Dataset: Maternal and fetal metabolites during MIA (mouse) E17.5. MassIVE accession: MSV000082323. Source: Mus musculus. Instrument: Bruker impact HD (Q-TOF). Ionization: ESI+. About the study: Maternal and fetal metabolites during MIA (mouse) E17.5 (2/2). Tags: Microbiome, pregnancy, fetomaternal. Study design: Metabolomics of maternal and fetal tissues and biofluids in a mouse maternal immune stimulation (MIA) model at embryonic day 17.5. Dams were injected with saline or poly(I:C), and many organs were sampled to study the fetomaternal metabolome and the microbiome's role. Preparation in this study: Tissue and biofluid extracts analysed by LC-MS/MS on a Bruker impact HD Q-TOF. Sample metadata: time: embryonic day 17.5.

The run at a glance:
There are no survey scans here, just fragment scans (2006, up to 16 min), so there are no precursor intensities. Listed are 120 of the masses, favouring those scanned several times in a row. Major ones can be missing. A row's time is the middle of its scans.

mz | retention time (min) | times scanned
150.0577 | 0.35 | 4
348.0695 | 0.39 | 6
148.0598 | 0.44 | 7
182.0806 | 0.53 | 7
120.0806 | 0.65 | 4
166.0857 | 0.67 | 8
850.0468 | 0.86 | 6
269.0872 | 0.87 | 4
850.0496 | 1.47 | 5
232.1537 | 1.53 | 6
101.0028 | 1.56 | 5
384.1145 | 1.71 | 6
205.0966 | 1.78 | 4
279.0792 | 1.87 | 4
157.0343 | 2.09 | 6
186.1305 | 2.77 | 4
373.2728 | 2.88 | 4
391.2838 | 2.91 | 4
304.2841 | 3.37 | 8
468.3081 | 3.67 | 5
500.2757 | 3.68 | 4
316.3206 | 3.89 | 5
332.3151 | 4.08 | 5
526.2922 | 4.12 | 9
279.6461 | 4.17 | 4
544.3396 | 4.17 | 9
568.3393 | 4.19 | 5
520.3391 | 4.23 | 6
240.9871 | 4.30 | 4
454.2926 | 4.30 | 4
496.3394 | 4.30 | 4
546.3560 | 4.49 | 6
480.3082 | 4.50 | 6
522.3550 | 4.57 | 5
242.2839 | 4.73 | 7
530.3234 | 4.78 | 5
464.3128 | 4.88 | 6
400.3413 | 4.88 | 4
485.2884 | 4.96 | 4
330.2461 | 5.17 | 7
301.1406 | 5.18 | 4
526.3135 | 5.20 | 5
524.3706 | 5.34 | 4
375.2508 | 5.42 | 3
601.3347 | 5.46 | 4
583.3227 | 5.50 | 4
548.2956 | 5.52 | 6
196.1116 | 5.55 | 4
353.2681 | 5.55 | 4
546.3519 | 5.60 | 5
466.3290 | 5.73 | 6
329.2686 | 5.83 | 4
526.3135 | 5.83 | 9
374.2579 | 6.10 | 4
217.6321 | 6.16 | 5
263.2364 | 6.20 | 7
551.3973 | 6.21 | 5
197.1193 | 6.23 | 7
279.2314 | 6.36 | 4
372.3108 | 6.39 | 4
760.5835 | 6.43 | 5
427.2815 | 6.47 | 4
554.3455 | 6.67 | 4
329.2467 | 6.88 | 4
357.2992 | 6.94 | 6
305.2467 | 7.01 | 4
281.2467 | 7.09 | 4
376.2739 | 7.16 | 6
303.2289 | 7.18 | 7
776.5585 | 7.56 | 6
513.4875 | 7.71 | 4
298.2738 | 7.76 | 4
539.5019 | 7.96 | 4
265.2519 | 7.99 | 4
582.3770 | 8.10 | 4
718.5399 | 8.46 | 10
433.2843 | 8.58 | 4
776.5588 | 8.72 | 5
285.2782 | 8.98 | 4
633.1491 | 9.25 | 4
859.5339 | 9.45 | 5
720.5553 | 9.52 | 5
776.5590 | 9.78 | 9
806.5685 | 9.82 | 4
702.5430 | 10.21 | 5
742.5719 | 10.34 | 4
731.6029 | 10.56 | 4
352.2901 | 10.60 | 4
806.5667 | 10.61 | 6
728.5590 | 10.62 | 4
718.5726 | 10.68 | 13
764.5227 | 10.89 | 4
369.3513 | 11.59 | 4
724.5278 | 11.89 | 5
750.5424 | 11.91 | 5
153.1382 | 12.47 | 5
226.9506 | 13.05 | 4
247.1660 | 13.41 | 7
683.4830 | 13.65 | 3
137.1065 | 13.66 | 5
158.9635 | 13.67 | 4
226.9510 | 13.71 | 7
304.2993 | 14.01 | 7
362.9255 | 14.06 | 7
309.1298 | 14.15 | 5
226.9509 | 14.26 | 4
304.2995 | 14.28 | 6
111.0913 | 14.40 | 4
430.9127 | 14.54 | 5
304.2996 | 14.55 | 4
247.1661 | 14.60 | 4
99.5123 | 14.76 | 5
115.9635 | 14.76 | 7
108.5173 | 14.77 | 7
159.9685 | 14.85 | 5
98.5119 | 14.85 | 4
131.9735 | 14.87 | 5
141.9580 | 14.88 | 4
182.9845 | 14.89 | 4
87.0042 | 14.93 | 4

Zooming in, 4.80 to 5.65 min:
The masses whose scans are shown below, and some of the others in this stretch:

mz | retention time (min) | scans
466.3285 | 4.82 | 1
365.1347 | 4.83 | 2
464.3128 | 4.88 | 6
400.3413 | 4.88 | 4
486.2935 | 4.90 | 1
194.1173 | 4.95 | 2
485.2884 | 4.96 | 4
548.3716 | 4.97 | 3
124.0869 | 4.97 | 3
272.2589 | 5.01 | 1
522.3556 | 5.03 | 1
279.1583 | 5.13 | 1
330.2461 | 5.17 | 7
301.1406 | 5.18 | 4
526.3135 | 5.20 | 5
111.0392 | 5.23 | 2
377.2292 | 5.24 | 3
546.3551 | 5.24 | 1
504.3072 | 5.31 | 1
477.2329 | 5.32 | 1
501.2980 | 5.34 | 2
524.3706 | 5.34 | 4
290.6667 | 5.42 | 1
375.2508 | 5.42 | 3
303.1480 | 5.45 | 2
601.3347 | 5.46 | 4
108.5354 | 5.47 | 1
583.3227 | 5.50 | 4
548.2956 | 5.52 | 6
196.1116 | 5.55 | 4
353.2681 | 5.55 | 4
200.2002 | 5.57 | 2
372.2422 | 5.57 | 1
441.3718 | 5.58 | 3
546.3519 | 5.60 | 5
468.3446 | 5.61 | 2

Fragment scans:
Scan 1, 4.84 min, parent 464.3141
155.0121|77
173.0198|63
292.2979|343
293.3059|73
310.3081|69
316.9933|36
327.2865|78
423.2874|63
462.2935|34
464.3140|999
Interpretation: Tentative composition C23H47NO6P+. (p = 0.86). Class: Glycerophospholipids.
Peak formulas, by exact mass:
- m/z 173.0198 C3H10O6P+
- m/z 292.2979 C20H38N+
- m/z 310.3081 C20H40NO+
- m/z 327.2865 C20H39O3+
- m/z 423.2874 C21H44O6P+
- m/z 464.3140 C23H47NO6P+ precursor

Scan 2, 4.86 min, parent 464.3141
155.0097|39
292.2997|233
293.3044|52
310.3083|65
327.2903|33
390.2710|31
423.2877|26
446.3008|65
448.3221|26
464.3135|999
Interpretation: A weak lead: LPE O-18:2, C23H46NO6P, [M+H]+. A better scan would help confirm this. (p = 0.52).
Peak formulas, by exact mass:
- m/z 155.0097 C3H8O5P+
- m/z 292.2997 C20H38N+
- m/z 310.3083 C20H40NO+
- m/z 423.2877 C21H44O6P+
- m/z 446.3008 C23H45NO5P+
- m/z 464.3135 C23H47NO6P+ precursor

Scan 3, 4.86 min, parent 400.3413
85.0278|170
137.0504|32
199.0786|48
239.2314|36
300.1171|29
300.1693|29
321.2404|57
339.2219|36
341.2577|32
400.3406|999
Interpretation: The ion is C23H46NO4+.

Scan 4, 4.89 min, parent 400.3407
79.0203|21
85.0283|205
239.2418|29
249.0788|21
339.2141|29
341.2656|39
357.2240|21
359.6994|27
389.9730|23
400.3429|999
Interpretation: The ion is C23H46NO4+. (p = 0.98). Class: Fatty Acyls.
Peak formulas, by exact mass:
- m/z 85.0283 C4H5O2+
- m/z 341.2656 C20H37O4+
- m/z 400.3429 C23H46NO4+ precursor

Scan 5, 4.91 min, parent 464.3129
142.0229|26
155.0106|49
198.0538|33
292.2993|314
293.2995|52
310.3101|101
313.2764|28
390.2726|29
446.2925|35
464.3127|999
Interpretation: Likely formula C23H46NO6P ([M+H]+, ion C23H47NO6P+). (p = 0.93). Class: Glycerophospholipids.
Peak formulas, by exact mass:
- m/z 155.0106 C3H8O5P+
- m/z 292.2993 C20H38N+
- m/z 310.3101 C20H40NO+
- m/z 464.3127 C23H47NO6P+ precursor
Ranked candidates for C23H46NO6P [M+H]+:
- CCCCCC=CCC=CCCCCCCCCNCCOP(=O)(O)OCC(O)CO (in silico) 0.14
- other 0.86

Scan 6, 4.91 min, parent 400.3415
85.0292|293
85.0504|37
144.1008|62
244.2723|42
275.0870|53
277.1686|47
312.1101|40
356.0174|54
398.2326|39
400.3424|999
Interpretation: Tentative composition C23H46NO4+.

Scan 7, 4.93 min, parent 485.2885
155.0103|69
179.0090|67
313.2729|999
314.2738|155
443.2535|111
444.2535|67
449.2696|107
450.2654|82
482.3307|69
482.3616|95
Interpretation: Likely the lipid LPG 16:0 (C22H45O9P, [M+H]+). (p = 0.74).
Peak formulas, by exact mass:
- m/z 155.0103 C3H8O5P+
- m/z 179.0090 C5H8O5P+
- m/z 313.2729 C19H37O3+

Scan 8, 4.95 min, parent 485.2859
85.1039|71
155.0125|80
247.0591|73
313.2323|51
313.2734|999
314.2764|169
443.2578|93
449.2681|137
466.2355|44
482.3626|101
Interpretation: Likely the lipid LPG 16:0 (C22H45O9P, [M+H]+). (p = 0.74).
Peak formulas, by exact mass:
- m/z 313.2734 C19H37O3+

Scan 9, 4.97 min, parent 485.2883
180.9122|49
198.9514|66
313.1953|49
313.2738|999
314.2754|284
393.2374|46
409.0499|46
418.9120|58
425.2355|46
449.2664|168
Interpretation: Likely the lipid LPG 16:0 (C22H45O9P, [M+H]+). (p = 0.74).
Peak formulas, by exact mass:
- m/z 313.2738 C19H37O3+
- m/z 393.2374 C19H38O6P+
- m/z 449.2664 C22H42O7P+

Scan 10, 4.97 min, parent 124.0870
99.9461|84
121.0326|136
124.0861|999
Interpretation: Tentative composition C6H10N3+. A better scan would help confirm this.

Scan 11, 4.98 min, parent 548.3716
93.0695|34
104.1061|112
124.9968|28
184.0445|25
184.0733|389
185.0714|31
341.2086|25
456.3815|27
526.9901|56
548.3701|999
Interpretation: Lipid: LPC 20:2 (C28H54NO7P, [M+H]+).
Peak formulas, by exact mass:
- m/z 93.0695 C7H9+
- m/z 104.1061 C5H14NO+
- m/z 184.0733 C5H15NO4P+
- m/z 341.2086 C15H34O6P+
- m/z 548.3701 C28H55NO7P+ precursor

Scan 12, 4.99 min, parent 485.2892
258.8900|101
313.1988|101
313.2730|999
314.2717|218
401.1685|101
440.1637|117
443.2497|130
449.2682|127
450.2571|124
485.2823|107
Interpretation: A weak lead: LPG 16:0, C22H45O9P, [M+H]+. A better scan would help confirm this. (p = 0.69).
Peak formulas, by exact mass:
- m/z 313.2730 C19H37O3+
- m/z 485.2823 C22H46O9P+ precursor

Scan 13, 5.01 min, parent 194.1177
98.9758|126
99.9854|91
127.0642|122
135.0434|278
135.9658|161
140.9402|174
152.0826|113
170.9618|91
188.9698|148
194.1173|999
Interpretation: Tentative composition C11H16NO2+.

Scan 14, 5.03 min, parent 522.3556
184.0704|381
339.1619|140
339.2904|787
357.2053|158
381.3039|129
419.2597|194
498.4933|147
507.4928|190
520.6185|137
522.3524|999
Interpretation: Tentative composition C26H53NO7P+.

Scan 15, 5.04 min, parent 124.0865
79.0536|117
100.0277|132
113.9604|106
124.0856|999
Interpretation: Likely formula C6H9N3 ([M+H]+, ion C6H10N3+).

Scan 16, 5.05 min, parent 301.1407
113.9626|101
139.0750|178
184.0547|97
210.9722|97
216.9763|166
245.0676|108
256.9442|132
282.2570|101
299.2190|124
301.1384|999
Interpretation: Tentative composition C16H22NaO4+.

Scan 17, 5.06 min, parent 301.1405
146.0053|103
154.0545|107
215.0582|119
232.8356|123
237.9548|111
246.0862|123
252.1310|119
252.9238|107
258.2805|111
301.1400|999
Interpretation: Tentative composition C16H22NaO4+.

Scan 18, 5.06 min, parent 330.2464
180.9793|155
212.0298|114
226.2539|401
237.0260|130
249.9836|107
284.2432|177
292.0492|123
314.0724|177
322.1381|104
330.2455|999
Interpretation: No confident match or formula.

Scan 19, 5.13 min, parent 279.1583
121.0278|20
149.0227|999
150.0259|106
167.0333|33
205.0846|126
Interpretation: Tentatively Dibutyl phthalate, CCCCOC(=O)c1ccccc1C(=O)OCCCC or a related isomer (C16H22O4, [M+H]+). (p = 0.52). Class: Benzene and substituted derivatives.
Peak formulas, by exact mass:
- m/z 149.0227 C8H5O3+
- m/z 205.0846 C12H13O3+

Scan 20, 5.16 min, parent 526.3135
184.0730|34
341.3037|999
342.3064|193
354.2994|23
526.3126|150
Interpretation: Tentative composition C24H49NO9P+. A better scan would help confirm this. (p = 0.83).
Peak formulas, by exact mass:
- m/z 341.3037 C21H41O3+
- m/z 526.3126 C24H49NO9P+ precursor

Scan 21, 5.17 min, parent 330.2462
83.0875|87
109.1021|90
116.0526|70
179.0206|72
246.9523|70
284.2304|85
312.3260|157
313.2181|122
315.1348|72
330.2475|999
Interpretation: Losses from the precursor: NH3 to 313.2181.

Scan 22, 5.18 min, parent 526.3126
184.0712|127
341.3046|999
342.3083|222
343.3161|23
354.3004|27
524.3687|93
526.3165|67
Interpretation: The ion is C24H49NO9P+. (p = 1.00). Class: Glycerophospholipids.
Peak formulas, by exact mass:
- m/z 341.3046 C21H41O3+
- m/z 526.3165 C24H49NO9P+ precursor

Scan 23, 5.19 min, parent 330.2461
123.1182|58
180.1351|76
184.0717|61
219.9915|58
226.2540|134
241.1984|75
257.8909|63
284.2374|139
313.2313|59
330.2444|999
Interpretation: No annotation.

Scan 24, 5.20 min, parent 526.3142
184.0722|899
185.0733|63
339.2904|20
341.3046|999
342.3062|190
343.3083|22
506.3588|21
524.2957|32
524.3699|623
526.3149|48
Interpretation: [M+H]+ of LPS 18:0, C24H48NO9P. (p = 0.92).
Peak formulas, by exact mass:
- m/z 184.0722 C5H15NO4P+
- m/z 341.3046 C21H41O3+
- m/z 526.3149 C24H49NO9P+ precursor

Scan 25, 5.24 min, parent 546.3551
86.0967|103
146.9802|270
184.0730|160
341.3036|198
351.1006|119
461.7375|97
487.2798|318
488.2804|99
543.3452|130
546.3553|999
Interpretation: Losses from the precursor: C3H9N to 487.2798. Small ions: 86.0967 C5H12N+.

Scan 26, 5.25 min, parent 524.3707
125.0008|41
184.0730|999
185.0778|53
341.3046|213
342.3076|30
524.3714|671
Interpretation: The ion is C26H55NO7P+. (p = 1.00). Class: Glycerophospholipids.
Peak formulas, by exact mass:
- m/z 184.0730 C5H15NO4P+
- m/z 341.3046 C21H41O3+
- m/z 524.3714 C26H55NO7P+ precursor

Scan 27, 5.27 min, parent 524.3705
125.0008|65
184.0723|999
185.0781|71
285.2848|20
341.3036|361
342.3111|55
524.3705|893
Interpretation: The ion is C26H55NO7P+. (p = 1.00). Class: Glycerophospholipids.
Peak formulas, by exact mass:
- m/z 184.0723 C5H15NO4P+
- m/z 341.3036 C21H41O3+
- m/z 524.3705 C26H55NO7P+ precursor

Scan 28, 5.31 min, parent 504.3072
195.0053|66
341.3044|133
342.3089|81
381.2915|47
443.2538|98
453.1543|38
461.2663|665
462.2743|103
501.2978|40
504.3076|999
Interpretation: The ion is C23H48NNaO7P+. A better scan would help confirm this.

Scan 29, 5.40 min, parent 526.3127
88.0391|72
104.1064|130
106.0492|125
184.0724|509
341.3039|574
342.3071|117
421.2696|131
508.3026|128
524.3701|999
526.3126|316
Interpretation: The ion is C24H49NO9P+. (p = 1.00). Class: Glycerophospholipids.
Peak formulas, by exact mass:
- m/z 88.0391 C3H6NO2+
- m/z 104.1064 C5H14NO+
- m/z 106.0492 C3H8NO3+
- m/z 184.0724 C5H15NO4P+
- m/z 341.3039 C21H41O3+
- m/z 421.2696 C21H42O6P+
- m/z 508.3026 C24H47NO8P+
- m/z 526.3126 C24H49NO9P+ precursor

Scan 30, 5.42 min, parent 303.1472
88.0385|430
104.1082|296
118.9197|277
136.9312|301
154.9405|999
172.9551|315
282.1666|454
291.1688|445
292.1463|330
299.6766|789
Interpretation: Small ions: 88.0385 C3H6NO2+.

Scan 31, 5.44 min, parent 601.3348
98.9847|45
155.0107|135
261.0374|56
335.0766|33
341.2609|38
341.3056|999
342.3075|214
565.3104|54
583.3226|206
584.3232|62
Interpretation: [M+H]+ of LPI 18:0, C27H53O12P. (p = 0.93).
Peak formulas, by exact mass:
- m/z 98.9847 H4O4P+
- m/z 155.0107 C3H8O5P+
- m/z 341.3056 C21H41O3+
- m/z 565.3104 C27H50O10P+
- m/z 583.3226 C27H52O11P+

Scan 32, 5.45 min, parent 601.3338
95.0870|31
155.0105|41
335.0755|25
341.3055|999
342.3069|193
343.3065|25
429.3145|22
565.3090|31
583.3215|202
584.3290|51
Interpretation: [M+H]+ of LPI 18:0, C27H53O12P. (p = 0.94).
Peak formulas, by exact mass:
- m/z 155.0105 C3H8O5P+
- m/z 341.3055 C21H41O3+
- m/z 583.3215 C27H52O11P+

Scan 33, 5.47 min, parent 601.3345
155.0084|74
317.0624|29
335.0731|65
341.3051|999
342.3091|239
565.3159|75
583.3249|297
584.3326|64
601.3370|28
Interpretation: [M+H]+ of LPI 18:0, C27H53O12P. (p = 0.94).
Peak formulas, by exact mass:
- m/z 335.0731 C9H20O11P+
- m/z 341.3051 C21H41O3+
- m/z 583.3249 C27H52O11P+
- m/z 601.3370 C27H54O12P+ precursor

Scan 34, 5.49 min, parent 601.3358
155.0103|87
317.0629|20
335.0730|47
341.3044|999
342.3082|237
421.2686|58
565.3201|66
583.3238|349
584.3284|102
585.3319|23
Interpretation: [M+H]+ of LPI 18:0, C27H53O12P. (p = 0.94).
Peak formulas, by exact mass:
- m/z 155.0103 C3H8O5P+
- m/z 335.0730 C9H20O11P+
- m/z 341.3044 C21H41O3+
- m/z 421.2686 C21H42O6P+
- m/z 583.3238 C27H52O11P+

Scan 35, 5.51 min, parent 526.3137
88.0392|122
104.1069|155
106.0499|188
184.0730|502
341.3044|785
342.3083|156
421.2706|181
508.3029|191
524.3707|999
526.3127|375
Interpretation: The ion is C24H49NO9P+. (p = 1.00). Class: Glycerophospholipids.
Peak formulas, by exact mass:
- m/z 88.0392 C3H6NO2+
- m/z 104.1069 C5H14NO+
- m/z 106.0499 C3H8NO3+
- m/z 184.0730 C5H15NO4P+
- m/z 341.3044 C21H41O3+
- m/z 421.2706 C21H42O6P+
- m/z 508.3029 C24H47NO8P+
- m/z 526.3127 C24H49NO9P+ precursor

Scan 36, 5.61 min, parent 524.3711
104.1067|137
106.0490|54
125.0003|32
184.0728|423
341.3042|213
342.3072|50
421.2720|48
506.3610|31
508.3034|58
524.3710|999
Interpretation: Lipid: LPC 18:0 (C26H54NO7P, [M+H]+).
Peak formulas, by exact mass:
- m/z 104.1067 C5H14NO+
- m/z 106.0490 C3H8NO3+
- m/z 125.0003 C2H6O4P+
- m/z 184.0728 C5H15NO4P+
- m/z 341.3042 C21H41O3+
- m/z 506.3610 C26H53NO6P+
- m/z 524.3710 C26H55NO7P+ precursor

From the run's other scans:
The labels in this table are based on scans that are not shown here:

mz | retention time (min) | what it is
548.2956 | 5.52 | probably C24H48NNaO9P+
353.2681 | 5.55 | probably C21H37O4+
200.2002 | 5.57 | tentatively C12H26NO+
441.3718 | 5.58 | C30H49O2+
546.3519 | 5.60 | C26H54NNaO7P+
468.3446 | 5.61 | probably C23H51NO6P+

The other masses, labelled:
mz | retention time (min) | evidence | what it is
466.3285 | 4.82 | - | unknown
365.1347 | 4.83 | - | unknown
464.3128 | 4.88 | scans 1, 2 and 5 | tentatively LPE O-18:2, C23H46NO6P [M+H]+
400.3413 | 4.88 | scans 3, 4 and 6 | probably C23H46NO4+
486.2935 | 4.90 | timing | probably [M+Na]+ of the molecule that gives 464.3128 (tentatively LPE O-18:2)
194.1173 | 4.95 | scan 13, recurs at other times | tentatively C11H16NO2+ (perhaps background, or a peak's tail)
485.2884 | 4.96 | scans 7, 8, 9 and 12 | likely LPG 16:0, C22H45O9P [M+H]+
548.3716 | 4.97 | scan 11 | LPC 20:2, C28H54NO7P [M+H]+
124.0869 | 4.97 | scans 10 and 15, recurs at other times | probably C6H9N3 [M+H]+ (perhaps background, or a peak's tail)
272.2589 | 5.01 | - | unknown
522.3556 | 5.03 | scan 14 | tentatively C26H53NO7P+
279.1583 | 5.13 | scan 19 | tentatively Dibutyl phthalate or an isomer, C16H22O4 [M+H]+, usually a lab contaminant
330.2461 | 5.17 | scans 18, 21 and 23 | unknown
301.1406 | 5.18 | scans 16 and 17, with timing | probably [M+Na]+ of the molecule that gives 279.1583 (tentatively Dibutyl phthalate or an isomer), usually a lab contaminant
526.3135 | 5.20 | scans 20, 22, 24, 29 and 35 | LPS 18:0, C24H48NO9P [M+H]+
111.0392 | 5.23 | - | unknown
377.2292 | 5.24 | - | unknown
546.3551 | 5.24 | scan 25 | unknown
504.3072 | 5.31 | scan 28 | probably C23H48NNaO7P+
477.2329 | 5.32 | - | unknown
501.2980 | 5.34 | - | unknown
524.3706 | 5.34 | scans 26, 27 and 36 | LPC 18:0, C26H54NO7P [M+H]+
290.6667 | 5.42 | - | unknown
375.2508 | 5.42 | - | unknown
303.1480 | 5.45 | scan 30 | unknown
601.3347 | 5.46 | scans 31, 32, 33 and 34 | LPI 18:0, C27H53O12P [M+H]+
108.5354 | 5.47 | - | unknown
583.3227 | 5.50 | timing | probably [M+H-H2O]+ of the molecule that gives 601.3347 (LPI 18:0)
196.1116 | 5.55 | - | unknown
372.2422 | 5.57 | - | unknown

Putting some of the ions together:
- At 4.88 min, 2 masses probably come from one molecule, tentatively LPE O-18:2 (C23H46NO6P): 464.3128 [M+H]+ and 486.2935 [M+Na]+.
- At 5.13 min, 2 masses probably come from one molecule, tentatively Dibutyl phthalate or an isomer (C16H22O4), usually a lab contaminant: 279.1583 [M+H]+ and 301.1406 [M+Na]+.
- At 5.46 min, 2 masses probably come from one molecule, LPI 18:0 (C27H53O12P): 601.3347 [M+H]+ and 583.3227 [M+H-H2O]+.